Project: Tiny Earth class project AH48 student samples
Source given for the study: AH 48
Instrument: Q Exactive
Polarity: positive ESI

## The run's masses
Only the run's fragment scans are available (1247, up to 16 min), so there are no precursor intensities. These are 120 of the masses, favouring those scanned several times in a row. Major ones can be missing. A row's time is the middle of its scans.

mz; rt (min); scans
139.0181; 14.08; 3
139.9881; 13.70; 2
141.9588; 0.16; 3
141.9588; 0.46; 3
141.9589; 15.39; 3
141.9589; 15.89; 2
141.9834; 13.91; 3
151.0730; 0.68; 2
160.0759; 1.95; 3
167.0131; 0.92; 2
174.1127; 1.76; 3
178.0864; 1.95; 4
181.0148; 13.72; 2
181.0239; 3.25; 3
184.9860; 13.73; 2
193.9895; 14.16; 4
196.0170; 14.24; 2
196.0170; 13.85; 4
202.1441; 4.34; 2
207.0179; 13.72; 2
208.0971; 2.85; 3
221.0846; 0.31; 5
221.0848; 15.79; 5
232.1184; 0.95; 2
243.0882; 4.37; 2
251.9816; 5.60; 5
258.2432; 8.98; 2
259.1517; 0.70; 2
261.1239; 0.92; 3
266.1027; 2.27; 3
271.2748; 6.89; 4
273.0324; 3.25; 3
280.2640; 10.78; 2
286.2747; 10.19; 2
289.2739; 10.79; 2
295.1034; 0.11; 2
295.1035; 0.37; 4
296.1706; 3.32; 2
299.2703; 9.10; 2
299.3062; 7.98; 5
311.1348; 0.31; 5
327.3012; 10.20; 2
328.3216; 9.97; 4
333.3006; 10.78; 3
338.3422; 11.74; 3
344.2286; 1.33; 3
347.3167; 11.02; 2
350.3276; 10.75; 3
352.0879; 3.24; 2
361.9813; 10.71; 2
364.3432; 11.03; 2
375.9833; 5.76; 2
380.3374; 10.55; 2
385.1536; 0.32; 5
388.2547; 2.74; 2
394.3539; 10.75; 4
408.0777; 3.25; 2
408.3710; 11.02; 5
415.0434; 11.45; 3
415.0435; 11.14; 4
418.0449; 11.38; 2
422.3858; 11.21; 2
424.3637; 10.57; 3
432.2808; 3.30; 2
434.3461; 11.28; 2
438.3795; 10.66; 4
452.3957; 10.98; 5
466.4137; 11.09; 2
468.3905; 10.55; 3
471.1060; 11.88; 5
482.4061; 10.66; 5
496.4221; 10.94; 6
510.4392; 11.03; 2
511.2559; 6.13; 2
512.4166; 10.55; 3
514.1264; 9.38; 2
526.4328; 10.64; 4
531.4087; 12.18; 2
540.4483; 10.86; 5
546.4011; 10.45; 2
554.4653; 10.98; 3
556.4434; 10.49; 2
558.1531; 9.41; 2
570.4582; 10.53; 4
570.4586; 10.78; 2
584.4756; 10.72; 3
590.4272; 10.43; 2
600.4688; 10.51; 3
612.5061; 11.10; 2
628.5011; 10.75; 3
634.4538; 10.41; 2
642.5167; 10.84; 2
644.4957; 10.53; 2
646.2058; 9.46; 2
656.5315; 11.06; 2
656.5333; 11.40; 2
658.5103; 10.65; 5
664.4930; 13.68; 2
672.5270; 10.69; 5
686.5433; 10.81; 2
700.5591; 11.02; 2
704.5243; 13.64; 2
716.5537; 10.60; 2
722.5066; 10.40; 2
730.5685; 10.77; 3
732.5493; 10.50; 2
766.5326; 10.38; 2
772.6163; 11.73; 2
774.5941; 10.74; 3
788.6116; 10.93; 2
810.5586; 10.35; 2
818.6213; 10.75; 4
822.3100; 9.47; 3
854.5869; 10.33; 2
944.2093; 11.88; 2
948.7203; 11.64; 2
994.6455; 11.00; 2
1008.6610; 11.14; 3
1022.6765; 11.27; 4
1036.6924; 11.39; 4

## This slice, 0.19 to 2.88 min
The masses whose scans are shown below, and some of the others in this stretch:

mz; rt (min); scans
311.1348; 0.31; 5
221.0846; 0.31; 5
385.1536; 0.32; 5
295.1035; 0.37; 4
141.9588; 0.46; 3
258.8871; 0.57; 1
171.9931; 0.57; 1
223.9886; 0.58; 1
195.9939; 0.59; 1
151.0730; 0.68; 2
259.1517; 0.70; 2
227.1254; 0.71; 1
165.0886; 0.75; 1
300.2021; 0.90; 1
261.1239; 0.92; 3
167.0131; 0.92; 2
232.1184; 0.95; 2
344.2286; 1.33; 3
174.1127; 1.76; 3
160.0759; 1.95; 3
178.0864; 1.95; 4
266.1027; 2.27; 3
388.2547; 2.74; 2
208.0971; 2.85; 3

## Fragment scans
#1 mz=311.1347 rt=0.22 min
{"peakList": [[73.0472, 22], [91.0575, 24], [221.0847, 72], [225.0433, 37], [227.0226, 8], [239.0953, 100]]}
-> Reads as siloxane background ion.

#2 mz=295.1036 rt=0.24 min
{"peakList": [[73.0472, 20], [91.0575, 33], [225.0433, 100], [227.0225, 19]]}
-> Reads as siloxane background ion.

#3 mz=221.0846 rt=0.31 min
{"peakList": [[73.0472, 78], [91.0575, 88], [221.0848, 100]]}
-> Reads as metal adduct ion. A better scan would help confirm this.

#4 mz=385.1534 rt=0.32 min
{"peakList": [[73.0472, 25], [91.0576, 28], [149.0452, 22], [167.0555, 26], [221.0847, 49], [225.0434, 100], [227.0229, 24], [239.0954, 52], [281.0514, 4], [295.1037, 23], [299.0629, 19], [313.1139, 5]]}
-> Reads as siloxane background ion.

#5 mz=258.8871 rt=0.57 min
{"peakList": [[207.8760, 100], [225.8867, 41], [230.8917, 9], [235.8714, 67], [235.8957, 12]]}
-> Probably not a sample metabolite as such: iron adduct ion, Fe2C4H5NO5+.

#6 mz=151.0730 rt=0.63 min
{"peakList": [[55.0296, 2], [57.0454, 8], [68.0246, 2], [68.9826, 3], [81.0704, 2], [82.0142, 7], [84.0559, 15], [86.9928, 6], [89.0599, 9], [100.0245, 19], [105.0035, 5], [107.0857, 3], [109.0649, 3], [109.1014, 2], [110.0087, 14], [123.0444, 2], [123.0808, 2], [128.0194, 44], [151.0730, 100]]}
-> No formula scored well. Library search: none.

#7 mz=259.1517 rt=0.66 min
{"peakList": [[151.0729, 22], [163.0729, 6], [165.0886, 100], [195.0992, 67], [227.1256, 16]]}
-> Ion C9H19N6O3+, likely [M+H]+ of C9H18N6O3; structure open.
Assigned peaks: 163.0729 C6H7N6+; 165.0886 C6H9N6+; 195.0992 C7H11N6O+; 227.1256 C8H15N6O2+
Possible structures for C9H18N6O3 [M+H]+ (probability): COCNc1nc(NCOC)nc(NCOC)n1 0.45; COCNc1nc(N)nc(N(COC)COC)n1 0.24; something else 0.31

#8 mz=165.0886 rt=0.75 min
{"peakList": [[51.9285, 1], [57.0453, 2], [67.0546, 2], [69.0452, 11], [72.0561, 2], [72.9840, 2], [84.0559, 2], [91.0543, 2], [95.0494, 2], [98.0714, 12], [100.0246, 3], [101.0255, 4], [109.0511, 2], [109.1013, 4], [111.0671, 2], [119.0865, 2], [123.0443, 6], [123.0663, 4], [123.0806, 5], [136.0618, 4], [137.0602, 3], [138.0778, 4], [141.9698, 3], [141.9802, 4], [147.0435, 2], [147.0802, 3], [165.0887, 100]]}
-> Ion formula probably C6H9N6+. This spectrum alone may not be enough to confirm it.
Assigned peaks: 57.0453 C2H5N2+; 69.0452 C3H5N2+; 84.0559 C3H6N3+; 98.0714 C4H8N3+; 109.0511 C4H5N4+; 111.0671 C4H7N4+; 123.0663 C5H7N4+; 136.0618 C5H6N5+; 138.0778 C5H8N5+; 165.0887 C6H9N6+ (precursor)

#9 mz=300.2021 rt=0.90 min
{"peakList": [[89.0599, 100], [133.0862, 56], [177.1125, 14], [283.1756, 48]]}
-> C12H26O7, seen as [M+NH4]+; assigned to Hexaethylene glycol, OCCOCCOCCOCCOCCOCCO.
Assigned peaks: 89.0599 C4H9O2+ (piece *CCOCCO); 133.0862 C6H13O3+ (piece *CCOCCOCCO); 283.1756 C12H27O7+
Possible structures for C12H26O7 [M+NH4]+ (probability): Hexaethylene glycol, OCCOCCOCCOCCOCCOCCO 0.95; something else 0.05

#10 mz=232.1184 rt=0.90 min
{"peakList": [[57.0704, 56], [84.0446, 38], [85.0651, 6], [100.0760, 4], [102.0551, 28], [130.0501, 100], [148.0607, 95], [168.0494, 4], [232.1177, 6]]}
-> Ion C10H18NO5+, likely [M+H]+ of C10H17NO5; structure open. Likely class: Carboxylic acids and derivatives.
Assigned peaks: 57.0704 C4H9+; 84.0446 C4H6NO+; 85.0651 C5H9O+; 100.0760 C5H10NO+; 102.0551 C4H8NO2+; 130.0501 C5H8NO3+; 148.0607 C5H10NO4+; 232.1177 C10H18NO5+ (precursor)
Possible structures for C10H17NO5 [M+H]+ (probability): CC(C)CC(=O)NC(CCC(=O)O)C(=O)O 0.17; 2-(2-methylbutanoylamino)pentanedioic acid, CCC(C)C(=O)NC(CCC(=O)O)C(=O)O 0.10; something else 0.73

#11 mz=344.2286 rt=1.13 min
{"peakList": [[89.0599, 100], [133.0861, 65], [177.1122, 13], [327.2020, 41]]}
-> C14H30O8, seen as [M+NH4]+; assigned to heptaethylene glycol, OCCOCCOCCOCCOCCOCCOCCO. Likely class: Organooxygen compounds.
Assigned peaks: 89.0599 C4H9O2+ (piece *CCOCCO); 133.0861 C6H13O3+ (piece *CCOCCOCCO); 177.1122 C8H17O4+ (piece *CCOCCOCCOCCO); 327.2020 C14H31O8+
Possible structures for C14H30O8 [M+NH4]+ (probability): heptaethylene glycol, OCCOCCOCCOCCOCCOCCOCCO 0.96; something else 0.04

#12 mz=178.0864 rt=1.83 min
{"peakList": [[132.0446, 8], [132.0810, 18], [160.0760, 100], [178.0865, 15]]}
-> Ion C10H12NO2+, likely [M+H]+ of C10H11NO2; structure open.
Assigned peaks: 132.0446 C8H6NO+; 132.0810 C9H10N+; 160.0760 C10H10NO+; 178.0865 C10H12NO2+ (precursor)
Possible structures for C10H11NO2 [M+H]+ (probability): 3-(2-hydroxyethyl)-1,3-dihydroindol-2-one, O=C1Nc2ccccc2C1CCO 0.09; 3-hydroxy-1,3,4,5-tetrahydro-1-benzazepin-2-one, O=C1Nc2ccccc2CCC1O 0.08; 3a-Hydroxyfuroindoline, OC12CCOC1Nc1ccccc12 0.04; CC1c2ccccc2NC(=O)C1O (in silico) 0.03; something else 0.76

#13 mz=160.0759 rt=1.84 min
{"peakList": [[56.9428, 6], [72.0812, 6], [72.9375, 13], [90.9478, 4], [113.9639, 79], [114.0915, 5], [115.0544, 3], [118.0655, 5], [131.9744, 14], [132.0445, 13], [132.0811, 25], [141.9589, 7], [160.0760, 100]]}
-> Composition C10H10NO+; not identified further. This ion alone may not settle the call.

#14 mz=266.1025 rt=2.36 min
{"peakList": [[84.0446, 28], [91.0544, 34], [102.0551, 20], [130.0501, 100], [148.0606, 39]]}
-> Putatively N-Phenylacetylglutamic acid (C13H15NO5, [M+H]+): O=C(O)CCC(NC(=O)Cc1ccccc1)C(=O)O.
Assigned peaks: 84.0446 C4H6NO+; 91.0544 C7H7+ benzyl/tropylium; 102.0551 C4H8NO2+; 130.0501 C5H8NO3+; 148.0606 C5H10NO4+ (piece *NC(CCC(=O)O)C(=O)O)

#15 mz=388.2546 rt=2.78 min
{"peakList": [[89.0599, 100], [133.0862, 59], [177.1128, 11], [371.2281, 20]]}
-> C16H34O9, seen as [M+NH4]+; assigned to Octaethylene glycol, OCCOCCOCCOCCOCCOCCOCCOCCO.
Assigned peaks: 89.0599 C4H9O2+ (piece *CCOCCO); 133.0862 C6H13O3+ (piece *CCOCCOCCO); 177.1128 C8H17O4+ (piece *CCOCCOCCOCCO); 371.2281 C16H35O9+
Possible structures for C16H34O9 [M+NH4]+ (probability): Octaethylene glycol, OCCOCCOCCOCCOCCOCCOCCOCCO 0.91; something else 0.09

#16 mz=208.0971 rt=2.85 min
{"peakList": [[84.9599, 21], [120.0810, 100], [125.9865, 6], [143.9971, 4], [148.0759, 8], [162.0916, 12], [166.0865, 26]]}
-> N-acetylphenylalanine, C11H13NO3, [M+H]+, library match (level 2). SMILES CC(=O)NC(Cc1ccccc1)C(=O)O.
Assigned peaks: 120.0810 C8H10N+ phenylalanine immonium; 162.0916 C10H12NO+; 166.0865 C9H12NO2+

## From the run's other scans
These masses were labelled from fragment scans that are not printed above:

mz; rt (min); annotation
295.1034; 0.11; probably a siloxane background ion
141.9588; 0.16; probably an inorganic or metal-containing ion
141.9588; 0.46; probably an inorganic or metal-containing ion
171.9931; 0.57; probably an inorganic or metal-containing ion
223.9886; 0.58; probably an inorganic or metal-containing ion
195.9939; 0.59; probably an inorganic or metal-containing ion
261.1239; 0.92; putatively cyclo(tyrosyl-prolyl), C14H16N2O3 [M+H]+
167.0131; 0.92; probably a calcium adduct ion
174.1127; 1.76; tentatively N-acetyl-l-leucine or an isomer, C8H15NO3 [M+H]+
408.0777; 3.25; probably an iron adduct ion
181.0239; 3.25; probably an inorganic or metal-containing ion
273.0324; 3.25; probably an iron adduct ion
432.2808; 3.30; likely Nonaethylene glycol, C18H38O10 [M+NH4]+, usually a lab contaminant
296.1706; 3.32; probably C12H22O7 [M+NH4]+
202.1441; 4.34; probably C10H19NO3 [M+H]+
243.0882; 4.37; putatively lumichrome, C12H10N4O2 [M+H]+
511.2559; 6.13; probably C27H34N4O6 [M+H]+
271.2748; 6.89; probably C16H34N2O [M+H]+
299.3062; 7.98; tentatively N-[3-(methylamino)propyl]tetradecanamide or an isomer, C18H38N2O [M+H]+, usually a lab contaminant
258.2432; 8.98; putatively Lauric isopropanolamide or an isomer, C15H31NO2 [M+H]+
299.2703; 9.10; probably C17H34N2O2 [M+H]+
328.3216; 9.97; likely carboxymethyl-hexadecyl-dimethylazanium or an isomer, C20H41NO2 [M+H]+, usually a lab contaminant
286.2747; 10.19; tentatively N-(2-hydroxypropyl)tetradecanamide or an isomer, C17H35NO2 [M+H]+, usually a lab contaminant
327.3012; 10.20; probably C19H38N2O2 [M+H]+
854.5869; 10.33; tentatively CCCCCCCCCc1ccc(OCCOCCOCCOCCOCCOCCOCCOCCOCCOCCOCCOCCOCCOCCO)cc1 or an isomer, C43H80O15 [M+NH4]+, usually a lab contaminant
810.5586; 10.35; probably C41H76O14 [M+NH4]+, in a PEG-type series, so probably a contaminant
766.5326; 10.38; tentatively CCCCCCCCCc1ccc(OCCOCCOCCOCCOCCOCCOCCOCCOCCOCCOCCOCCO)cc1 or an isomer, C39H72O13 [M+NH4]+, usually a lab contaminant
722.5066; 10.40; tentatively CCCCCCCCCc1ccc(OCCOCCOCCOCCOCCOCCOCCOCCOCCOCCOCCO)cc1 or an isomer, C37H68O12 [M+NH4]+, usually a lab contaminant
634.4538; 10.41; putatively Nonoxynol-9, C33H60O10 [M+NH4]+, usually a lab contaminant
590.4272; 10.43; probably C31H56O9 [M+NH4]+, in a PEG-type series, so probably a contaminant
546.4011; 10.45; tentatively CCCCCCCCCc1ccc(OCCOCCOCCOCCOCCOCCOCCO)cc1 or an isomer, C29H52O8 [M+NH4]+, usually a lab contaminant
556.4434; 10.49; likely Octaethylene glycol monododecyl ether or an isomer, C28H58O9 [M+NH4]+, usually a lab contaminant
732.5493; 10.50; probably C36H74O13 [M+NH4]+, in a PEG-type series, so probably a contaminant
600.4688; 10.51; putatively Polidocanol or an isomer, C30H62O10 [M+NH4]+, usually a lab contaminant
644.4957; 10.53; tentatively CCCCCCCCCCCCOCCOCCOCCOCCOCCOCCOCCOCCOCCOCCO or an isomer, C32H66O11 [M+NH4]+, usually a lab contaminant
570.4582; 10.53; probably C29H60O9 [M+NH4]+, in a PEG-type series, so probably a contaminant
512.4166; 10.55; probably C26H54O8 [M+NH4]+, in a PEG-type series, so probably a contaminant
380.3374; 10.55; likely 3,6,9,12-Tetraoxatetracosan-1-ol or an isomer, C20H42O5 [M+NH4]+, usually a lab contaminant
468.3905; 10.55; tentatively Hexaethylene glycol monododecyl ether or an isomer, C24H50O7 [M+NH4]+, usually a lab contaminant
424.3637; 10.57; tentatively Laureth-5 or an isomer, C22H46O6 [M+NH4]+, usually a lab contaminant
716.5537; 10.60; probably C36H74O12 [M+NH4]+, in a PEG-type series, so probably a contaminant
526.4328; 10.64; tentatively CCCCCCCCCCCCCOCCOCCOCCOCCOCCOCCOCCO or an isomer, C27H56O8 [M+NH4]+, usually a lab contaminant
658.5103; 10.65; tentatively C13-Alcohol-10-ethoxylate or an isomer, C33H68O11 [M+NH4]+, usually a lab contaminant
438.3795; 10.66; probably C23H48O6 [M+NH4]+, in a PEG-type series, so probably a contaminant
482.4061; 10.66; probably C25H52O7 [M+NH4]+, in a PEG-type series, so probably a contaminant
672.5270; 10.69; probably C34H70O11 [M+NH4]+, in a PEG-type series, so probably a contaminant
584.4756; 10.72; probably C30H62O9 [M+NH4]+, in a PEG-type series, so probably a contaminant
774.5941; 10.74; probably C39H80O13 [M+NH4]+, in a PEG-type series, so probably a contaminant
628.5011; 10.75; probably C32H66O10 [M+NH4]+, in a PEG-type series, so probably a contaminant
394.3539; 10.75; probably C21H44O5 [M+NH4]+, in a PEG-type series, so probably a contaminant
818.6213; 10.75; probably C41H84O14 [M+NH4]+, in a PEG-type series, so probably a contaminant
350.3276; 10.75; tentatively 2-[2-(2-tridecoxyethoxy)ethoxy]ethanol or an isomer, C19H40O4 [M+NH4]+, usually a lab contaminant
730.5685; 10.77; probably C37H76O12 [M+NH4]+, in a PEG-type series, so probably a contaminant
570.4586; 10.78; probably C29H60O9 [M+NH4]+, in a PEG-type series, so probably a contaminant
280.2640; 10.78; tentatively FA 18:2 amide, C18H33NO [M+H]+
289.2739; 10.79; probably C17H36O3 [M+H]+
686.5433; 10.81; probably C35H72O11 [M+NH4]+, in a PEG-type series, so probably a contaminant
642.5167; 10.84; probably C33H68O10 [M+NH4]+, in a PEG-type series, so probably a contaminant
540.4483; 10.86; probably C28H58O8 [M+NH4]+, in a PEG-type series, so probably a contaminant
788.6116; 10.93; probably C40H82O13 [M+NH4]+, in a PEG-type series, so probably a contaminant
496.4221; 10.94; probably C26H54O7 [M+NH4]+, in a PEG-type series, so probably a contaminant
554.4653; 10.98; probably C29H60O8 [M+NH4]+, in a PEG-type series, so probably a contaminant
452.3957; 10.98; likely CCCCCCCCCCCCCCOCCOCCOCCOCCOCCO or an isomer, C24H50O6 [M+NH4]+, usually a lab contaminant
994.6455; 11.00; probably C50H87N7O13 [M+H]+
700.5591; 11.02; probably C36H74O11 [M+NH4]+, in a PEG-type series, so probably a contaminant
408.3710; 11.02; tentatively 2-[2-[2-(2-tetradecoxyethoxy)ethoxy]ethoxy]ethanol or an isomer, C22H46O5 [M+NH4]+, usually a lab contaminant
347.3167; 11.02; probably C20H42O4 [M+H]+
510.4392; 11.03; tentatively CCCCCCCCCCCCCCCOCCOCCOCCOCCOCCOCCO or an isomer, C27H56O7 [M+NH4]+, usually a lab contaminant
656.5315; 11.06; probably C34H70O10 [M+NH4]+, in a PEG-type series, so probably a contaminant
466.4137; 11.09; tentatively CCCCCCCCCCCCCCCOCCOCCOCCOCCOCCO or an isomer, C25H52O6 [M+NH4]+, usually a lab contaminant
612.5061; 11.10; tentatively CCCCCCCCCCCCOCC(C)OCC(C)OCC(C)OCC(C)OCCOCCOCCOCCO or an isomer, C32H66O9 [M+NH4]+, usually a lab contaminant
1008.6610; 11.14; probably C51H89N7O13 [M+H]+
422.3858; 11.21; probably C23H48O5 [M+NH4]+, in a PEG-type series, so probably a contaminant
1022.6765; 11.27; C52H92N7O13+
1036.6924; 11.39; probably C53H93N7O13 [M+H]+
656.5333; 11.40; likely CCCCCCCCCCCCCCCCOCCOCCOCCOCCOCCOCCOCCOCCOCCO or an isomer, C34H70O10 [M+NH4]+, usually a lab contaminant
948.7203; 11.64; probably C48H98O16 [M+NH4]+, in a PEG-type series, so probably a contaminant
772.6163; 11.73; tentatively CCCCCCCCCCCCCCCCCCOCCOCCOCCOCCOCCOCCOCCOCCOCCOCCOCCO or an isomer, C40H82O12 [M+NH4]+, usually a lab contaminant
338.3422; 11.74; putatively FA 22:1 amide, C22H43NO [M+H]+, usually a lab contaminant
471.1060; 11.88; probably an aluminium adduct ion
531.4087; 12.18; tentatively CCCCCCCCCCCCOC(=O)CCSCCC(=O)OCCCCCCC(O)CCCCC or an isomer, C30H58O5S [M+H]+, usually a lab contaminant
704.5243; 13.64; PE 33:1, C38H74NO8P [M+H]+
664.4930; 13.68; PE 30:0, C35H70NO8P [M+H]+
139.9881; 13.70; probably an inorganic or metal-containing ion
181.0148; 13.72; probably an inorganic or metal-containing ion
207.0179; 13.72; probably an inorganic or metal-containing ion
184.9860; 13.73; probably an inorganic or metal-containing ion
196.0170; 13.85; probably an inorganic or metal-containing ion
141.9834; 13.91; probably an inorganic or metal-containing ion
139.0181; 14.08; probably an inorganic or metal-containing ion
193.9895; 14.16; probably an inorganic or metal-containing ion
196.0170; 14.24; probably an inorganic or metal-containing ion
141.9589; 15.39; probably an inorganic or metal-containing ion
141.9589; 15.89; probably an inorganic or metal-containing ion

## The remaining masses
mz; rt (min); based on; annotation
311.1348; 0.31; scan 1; probably a siloxane background ion
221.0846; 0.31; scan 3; probably a metal adduct ion
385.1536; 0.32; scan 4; probably a siloxane background ion
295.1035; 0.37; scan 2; probably a siloxane background ion
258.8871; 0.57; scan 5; probably an iron adduct ion
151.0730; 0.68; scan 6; no label
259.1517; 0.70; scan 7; probably C9H18N6O3 [M+H]+
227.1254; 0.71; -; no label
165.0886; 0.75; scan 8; tentatively C6H9N6+
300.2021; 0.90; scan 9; Hexaethylene glycol, C12H26O7 [M+NH4]+, usually a lab contaminant
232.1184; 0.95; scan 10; probably C10H17NO5 [M+H]+
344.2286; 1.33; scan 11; heptaethylene glycol, C14H30O8 [M+NH4]+, usually a lab contaminant
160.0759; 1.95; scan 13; probably C10H10NO+
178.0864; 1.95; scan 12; probably C10H11NO2 [M+H]+
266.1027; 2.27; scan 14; putatively N-Phenylacetylglutamic acid, C13H15NO5 [M+H]+
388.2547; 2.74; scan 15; Octaethylene glycol, C16H34O9 [M+NH4]+, usually a lab contaminant
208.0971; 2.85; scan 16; putatively N-acetylphenylalanine, C11H13NO3 [M+H]+
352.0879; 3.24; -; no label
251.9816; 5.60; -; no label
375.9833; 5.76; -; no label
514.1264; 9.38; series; likely an ethoxylated polymer, one of a series with steps of C2H4O
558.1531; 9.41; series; likely an ethoxylated polymer, one of a series with steps of C2H4O
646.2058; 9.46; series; likely an ethoxylated polymer, one of a series with steps of C2H4O
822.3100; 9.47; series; likely an ethoxylated polymer, one of a series with steps of C2H4O
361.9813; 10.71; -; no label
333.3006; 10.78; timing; probably [M+H]+ of the molecule that gives 350.3276 (tentatively 2-[2-(2-tridecoxyethoxy)ethoxy]ethanol or an isomer), usually a lab contaminant
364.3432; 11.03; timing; probably [M+NH4]+ of the molecule that gives 347.3167 (C20H42O4)
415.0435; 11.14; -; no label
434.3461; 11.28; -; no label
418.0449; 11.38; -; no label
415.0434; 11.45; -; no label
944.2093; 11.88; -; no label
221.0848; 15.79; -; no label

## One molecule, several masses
- At 10.75 min, 2 masses probably come from one molecule, tentatively 2-[2-(2-tridecoxyethoxy)ethoxy]ethanol or an isomer (C19H40O4), usually a lab contaminant: 350.3276 [M+NH4]+ and 333.3006 [M+H]+.
- At 11.02 min, 2 masses probably come from one molecule, C20H42O4: 347.3167 [M+H]+ and 364.3432 [M+NH4]+.